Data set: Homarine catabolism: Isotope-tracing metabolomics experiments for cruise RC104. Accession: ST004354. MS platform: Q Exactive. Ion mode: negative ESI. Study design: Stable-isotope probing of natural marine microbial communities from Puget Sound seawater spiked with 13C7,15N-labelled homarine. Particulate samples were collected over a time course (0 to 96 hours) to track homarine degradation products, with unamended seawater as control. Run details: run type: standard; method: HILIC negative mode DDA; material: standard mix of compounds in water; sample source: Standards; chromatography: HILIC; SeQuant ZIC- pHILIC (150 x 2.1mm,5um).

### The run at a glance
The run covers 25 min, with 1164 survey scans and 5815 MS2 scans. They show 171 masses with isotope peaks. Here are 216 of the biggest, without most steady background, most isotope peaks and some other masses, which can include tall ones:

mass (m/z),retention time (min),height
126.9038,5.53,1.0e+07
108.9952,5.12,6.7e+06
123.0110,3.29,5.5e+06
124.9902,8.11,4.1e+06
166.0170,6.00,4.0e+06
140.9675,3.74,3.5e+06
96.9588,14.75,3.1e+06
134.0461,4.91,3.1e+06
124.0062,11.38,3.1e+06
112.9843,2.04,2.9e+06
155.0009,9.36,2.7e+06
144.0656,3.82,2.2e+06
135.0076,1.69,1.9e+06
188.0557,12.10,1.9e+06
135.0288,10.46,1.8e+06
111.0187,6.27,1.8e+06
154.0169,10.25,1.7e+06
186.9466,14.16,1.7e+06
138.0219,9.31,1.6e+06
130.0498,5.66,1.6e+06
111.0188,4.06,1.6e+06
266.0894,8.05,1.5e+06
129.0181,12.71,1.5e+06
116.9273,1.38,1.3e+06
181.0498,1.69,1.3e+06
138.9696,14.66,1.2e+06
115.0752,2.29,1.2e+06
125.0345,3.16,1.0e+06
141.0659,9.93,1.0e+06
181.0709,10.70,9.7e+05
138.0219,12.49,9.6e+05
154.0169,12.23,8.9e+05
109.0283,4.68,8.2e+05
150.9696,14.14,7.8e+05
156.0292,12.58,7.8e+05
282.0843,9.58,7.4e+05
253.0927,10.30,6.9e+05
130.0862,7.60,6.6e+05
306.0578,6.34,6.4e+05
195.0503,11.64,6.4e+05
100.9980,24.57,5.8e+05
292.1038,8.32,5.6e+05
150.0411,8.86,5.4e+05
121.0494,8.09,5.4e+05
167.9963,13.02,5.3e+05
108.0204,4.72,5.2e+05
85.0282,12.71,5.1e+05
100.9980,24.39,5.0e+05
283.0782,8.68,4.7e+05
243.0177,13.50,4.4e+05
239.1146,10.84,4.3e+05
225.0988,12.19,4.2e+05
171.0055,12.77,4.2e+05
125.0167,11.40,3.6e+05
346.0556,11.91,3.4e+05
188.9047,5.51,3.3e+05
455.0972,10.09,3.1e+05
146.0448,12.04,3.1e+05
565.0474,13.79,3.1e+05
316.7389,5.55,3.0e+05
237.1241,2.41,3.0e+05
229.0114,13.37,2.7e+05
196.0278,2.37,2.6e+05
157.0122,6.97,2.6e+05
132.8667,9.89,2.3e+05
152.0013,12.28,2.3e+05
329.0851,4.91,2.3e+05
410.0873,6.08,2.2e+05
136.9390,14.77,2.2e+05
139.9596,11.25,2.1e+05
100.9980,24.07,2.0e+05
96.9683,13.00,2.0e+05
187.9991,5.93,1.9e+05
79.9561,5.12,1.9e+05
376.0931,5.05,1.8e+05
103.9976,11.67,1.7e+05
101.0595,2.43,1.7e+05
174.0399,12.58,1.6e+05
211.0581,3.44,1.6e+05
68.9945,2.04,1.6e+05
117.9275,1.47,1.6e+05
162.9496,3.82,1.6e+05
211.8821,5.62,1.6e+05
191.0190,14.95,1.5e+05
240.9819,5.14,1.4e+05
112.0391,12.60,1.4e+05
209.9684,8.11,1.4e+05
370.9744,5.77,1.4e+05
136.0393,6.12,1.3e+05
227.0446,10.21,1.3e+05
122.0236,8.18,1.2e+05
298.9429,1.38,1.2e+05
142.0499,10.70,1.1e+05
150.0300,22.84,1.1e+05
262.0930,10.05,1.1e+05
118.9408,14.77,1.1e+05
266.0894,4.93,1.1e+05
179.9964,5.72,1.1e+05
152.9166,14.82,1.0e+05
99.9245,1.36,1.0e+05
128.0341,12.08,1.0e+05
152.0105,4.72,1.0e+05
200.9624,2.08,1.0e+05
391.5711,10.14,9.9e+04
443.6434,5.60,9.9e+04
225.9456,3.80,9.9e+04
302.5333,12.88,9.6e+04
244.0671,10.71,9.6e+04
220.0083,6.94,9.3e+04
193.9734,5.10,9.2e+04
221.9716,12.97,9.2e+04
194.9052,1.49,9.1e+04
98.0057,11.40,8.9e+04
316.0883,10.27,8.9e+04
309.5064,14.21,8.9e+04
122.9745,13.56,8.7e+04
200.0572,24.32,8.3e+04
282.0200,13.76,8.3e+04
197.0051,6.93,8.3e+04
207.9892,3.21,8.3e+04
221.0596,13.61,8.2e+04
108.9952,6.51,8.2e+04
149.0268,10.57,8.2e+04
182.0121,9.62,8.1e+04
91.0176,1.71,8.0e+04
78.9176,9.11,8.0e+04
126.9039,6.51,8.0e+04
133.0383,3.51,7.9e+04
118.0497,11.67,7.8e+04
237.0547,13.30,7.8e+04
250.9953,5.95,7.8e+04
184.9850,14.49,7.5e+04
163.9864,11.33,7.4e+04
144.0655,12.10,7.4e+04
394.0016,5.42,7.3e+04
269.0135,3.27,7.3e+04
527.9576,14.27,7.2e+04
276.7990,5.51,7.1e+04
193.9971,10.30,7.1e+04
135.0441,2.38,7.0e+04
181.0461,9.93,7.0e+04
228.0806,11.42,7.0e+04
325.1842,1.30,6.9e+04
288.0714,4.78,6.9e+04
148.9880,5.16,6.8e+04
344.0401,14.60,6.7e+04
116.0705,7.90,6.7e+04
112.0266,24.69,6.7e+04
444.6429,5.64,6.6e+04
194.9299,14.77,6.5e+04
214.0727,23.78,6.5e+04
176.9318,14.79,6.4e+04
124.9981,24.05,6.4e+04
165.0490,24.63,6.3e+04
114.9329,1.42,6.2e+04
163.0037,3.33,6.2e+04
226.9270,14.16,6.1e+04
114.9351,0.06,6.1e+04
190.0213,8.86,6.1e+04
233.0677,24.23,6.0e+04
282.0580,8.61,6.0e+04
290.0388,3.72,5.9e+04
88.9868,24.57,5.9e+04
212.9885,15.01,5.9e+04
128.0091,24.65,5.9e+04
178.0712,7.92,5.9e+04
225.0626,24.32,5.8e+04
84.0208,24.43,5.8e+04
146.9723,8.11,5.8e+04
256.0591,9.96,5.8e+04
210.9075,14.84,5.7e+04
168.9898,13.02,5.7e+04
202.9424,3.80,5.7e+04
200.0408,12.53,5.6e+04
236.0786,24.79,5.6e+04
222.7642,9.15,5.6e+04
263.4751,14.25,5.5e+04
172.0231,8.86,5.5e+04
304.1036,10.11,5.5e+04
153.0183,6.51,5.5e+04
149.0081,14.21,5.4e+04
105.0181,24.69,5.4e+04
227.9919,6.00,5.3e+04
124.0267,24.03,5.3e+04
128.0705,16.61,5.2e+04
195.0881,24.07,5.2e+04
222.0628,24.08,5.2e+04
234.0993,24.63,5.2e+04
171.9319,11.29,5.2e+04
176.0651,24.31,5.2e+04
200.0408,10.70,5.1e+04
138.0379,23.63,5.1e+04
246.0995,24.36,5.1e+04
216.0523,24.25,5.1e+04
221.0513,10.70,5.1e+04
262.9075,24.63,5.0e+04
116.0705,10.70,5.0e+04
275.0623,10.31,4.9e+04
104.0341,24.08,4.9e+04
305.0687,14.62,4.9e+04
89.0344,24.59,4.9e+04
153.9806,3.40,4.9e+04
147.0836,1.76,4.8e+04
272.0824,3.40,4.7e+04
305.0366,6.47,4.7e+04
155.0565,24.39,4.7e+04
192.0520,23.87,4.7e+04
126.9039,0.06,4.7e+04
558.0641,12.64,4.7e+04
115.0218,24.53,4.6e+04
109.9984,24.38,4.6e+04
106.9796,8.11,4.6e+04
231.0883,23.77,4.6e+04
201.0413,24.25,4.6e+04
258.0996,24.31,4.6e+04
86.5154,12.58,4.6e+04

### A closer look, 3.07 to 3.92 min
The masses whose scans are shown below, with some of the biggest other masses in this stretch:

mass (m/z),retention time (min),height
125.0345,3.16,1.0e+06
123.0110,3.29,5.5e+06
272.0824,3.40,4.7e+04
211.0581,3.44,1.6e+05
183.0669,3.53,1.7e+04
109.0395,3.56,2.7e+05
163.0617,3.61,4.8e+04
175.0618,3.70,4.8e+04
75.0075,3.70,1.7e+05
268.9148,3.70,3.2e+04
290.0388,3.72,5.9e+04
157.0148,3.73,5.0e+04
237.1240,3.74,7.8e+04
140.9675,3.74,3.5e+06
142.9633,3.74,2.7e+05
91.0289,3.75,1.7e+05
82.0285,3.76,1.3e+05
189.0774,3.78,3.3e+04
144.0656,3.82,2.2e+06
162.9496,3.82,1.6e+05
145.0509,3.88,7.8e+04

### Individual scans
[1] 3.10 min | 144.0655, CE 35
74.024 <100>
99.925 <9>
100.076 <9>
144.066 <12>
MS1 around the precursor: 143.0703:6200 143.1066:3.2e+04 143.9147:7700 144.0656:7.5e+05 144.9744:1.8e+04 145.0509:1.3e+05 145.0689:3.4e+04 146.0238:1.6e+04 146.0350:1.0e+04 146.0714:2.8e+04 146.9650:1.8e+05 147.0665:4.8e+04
Assigned ions: 100.076 C5H10NO-, 74.024 C2H4NO2-. Tentative composition C6H10NO3-.
Structure candidates for C6H11NO3 [M-H]-, most likely first:
N-Isobutyrylglycine, CC(C)C(=O)NCC(=O)O 0.14
N-butyrylglycine, CCCC(=O)NCC(=O)O 0.07
other 0.79

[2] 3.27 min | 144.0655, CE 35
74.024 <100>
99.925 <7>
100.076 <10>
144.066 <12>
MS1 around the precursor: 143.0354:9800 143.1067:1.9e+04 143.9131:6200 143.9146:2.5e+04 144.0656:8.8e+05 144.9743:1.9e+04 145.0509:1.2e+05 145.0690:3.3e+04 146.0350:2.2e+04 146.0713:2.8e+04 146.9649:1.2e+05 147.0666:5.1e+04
Precursor loses CO2 to 100.076. Fragments: 100.076 C5H10NO-, 74.024 C2H4NO2-. Tentative composition C6H10NO3-.
Structure candidates for C6H11NO3 [M-H]-, most likely first:
N-Isobutyrylglycine, CC(C)C(=O)NCC(=O)O 0.14
N-butyrylglycine, CCCC(=O)NCC(=O)O 0.07
other 0.79

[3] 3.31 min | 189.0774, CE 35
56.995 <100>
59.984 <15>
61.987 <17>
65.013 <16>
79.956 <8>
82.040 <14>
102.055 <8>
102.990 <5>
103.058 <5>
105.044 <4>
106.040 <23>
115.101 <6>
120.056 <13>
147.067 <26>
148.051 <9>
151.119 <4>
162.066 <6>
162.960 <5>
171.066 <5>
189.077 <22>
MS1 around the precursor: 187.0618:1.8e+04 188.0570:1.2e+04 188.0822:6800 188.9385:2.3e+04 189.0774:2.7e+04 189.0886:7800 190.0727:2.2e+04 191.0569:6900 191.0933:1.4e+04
Fragments with one fitting formula: 120.056 C6H6N3-, 106.040 C5H4N3-, 82.040 C3H4N3-. The spectrum may be mixed.

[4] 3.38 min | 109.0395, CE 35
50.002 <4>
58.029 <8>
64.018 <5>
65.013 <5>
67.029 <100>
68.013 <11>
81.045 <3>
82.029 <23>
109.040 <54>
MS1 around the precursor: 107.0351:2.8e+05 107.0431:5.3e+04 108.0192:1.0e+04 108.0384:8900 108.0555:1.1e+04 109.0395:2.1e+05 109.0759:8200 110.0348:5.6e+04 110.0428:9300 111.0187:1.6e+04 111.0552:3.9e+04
Precursor loses HCN to 82.029, C2H2O to 67.029. Fragments with one fitting formula: 82.029 C4H4NO-, 68.013 C3H2NO-, 67.029 C3H3N2-.

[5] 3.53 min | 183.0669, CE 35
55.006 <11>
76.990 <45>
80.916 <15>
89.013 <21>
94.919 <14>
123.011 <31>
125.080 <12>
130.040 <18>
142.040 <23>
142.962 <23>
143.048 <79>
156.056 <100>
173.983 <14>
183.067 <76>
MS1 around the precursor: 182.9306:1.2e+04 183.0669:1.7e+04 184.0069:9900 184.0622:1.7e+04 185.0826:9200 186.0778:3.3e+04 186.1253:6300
Tentative composition C9H11O4-. Some main peaks are unassigned, so the spectrum may be mixed.

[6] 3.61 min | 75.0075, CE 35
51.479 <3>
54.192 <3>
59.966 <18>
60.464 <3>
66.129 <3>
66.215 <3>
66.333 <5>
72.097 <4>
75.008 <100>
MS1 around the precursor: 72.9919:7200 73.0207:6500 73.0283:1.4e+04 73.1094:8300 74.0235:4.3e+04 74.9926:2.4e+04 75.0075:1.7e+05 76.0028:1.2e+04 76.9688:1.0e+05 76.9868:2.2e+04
Reads as inorganic or metal-containing ion. A better scan would help confirm this.

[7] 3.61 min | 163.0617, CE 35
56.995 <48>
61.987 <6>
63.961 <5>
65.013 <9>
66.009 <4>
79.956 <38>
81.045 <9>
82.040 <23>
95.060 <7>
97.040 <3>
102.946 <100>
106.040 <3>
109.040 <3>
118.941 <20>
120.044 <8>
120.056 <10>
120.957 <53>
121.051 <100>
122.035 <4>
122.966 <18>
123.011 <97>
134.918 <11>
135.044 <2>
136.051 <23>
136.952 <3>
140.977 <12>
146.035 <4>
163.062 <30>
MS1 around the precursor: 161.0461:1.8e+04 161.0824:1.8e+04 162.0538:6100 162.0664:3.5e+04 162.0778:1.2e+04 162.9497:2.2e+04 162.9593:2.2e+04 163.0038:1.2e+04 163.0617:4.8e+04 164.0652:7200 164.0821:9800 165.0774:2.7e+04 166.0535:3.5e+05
Precursor loses C2H2O to 121.051. Fragments with one fitting formula: 121.051 C5H5N4-, 120.056 C6H6N3-, 95.060 C5H7N2-, 82.040 C3H4N3-, 81.045 C4H5N2-. The spectrum may be mixed.

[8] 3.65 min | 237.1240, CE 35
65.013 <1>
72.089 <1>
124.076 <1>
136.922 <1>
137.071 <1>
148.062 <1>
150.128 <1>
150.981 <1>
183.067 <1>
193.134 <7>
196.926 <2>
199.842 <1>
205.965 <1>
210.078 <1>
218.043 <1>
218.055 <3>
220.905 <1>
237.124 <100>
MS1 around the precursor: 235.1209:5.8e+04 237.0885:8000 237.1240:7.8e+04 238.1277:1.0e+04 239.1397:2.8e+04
Fragments with one fitting formula: 150.128 C10H16N-, 124.076 C7H10NO-.

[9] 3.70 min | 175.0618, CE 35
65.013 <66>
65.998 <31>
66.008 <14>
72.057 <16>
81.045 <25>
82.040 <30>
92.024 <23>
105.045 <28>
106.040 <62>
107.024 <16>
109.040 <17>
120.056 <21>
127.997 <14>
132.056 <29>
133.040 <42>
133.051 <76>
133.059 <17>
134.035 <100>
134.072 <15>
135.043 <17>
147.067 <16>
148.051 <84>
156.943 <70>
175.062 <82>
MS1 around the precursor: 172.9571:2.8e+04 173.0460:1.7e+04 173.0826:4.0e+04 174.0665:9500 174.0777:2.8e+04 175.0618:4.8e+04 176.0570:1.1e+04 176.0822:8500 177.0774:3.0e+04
Precursor loses C2H2O to 133.051, HNCO to 132.056. Likely formula C8H8N4O ([M-H]-, ion C8H7N4O-).

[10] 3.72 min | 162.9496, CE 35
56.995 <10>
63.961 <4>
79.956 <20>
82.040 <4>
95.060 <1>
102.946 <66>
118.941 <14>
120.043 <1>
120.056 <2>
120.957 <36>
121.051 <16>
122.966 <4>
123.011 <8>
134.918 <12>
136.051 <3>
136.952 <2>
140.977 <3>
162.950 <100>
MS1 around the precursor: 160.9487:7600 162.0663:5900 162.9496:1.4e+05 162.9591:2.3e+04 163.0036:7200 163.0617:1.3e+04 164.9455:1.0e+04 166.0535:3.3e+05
Unknown.

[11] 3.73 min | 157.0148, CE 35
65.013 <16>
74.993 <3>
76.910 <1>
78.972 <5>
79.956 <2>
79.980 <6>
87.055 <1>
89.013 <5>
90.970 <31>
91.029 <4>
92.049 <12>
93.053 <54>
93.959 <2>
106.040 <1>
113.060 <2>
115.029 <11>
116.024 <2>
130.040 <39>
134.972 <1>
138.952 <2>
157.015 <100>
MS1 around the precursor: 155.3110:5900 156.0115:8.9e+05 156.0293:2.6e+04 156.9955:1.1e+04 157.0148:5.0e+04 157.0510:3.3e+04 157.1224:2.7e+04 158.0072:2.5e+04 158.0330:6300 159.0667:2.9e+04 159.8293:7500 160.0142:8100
Fragments with one fitting formula: 92.049 C6H6N-, 91.029 C5H3N2-. The spectrum may be mixed.

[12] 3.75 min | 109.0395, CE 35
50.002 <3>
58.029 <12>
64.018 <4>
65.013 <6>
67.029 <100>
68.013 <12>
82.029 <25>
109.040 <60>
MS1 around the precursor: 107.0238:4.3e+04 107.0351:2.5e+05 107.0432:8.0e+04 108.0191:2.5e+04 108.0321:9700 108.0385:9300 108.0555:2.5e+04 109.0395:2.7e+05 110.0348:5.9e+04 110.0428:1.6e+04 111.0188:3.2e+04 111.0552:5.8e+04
Precursor loses HCN to 82.029, C2H2O to 67.029. Fragments with one fitting formula: 82.029 C4H4NO-, 68.013 C3H2NO-, 67.029 C3H3N2-.

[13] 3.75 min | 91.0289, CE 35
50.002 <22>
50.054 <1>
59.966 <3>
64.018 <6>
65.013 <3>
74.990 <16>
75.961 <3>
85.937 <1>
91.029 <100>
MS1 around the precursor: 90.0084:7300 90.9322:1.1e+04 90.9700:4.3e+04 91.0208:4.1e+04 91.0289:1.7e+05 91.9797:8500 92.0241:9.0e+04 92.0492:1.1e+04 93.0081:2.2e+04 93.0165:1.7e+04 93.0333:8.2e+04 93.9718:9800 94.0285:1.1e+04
Precursor loses HCN to 64.018. Fragments with one fitting formula: 64.018 C4H2N-.

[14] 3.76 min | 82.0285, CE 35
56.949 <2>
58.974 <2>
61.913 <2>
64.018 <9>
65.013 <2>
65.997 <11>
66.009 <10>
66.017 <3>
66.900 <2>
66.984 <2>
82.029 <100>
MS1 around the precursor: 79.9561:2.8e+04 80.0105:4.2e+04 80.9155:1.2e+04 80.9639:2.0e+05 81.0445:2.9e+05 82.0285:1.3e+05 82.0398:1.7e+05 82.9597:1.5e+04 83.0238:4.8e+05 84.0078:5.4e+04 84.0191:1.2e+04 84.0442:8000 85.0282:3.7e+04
Precursor loses H2O to 64.018. Fragments with one fitting formula: 64.018 C4H2N-. The spectrum may be mixed.

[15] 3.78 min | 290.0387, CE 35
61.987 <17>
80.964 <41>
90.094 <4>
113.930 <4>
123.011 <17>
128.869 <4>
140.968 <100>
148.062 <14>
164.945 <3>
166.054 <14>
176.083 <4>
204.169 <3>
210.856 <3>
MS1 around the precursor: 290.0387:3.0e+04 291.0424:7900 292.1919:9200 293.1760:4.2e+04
Reads as inorganic or metal-containing ion.

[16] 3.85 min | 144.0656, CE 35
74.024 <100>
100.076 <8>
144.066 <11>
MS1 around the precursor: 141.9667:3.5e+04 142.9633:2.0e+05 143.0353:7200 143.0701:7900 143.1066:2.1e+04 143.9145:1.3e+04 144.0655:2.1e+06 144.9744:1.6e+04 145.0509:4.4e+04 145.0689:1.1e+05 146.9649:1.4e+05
Assigned ions: 100.076 C5H10NO-, 74.024 C2H4NO2-. Tentative composition C6H10NO3-.
Structure candidates for C6H11NO3 [M-H]-, most likely first:
N-Isobutyrylglycine, CC(C)C(=O)NCC(=O)O 0.14
N-butyrylglycine, CCCC(=O)NCC(=O)O 0.07
other 0.79

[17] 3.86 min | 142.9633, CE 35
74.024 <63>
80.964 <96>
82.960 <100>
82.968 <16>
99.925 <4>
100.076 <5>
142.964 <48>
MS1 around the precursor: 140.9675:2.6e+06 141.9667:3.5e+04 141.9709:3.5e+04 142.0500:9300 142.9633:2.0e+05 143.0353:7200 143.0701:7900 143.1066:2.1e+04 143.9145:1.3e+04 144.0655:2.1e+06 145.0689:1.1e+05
Reads as inorganic or metal-containing ion.

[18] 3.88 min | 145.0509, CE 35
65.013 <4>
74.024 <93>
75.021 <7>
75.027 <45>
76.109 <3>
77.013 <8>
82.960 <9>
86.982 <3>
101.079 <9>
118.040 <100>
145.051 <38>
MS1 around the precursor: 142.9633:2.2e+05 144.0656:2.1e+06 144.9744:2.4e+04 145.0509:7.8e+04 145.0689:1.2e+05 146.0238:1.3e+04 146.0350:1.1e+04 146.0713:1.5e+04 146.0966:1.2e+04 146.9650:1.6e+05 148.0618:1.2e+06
Tentative composition C7H5N4-. The spectrum may be mixed.

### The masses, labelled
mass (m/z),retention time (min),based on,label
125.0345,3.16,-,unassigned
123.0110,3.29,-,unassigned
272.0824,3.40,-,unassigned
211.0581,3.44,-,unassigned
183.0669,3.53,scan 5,tentatively C9H11O4- (the spectrum may be mixed)
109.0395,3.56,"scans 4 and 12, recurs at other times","unassigned (perhaps background, or a peak's tail)"
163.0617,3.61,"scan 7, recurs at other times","unassigned (perhaps background, or a peak's tail)"
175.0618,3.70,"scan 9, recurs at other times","probably C8H8N4O [M-H]- (perhaps background, or a peak's tail)"
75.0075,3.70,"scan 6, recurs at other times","probably an inorganic or metal-containing ion (perhaps background, or a peak's tail)"
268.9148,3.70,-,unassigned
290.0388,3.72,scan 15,probably an inorganic or metal-containing ion
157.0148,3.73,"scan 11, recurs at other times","unassigned (perhaps background, or a peak's tail)"
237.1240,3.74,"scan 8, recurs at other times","unassigned (perhaps background, or a peak's tail)"
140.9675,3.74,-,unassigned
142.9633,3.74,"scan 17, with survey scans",probably an isotope peak of 140.9675
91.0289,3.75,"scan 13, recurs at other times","unassigned (perhaps background, or a peak's tail)"
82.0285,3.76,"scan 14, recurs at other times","unassigned (perhaps background, or a peak's tail)"
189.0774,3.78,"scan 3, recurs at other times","unassigned (perhaps background, or a peak's tail)"
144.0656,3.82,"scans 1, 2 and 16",tentatively C6H10NO3-
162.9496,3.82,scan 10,unassigned
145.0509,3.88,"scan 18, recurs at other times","tentatively C7H5N4- (the spectrum may be mixed) (perhaps background, or a peak's tail)"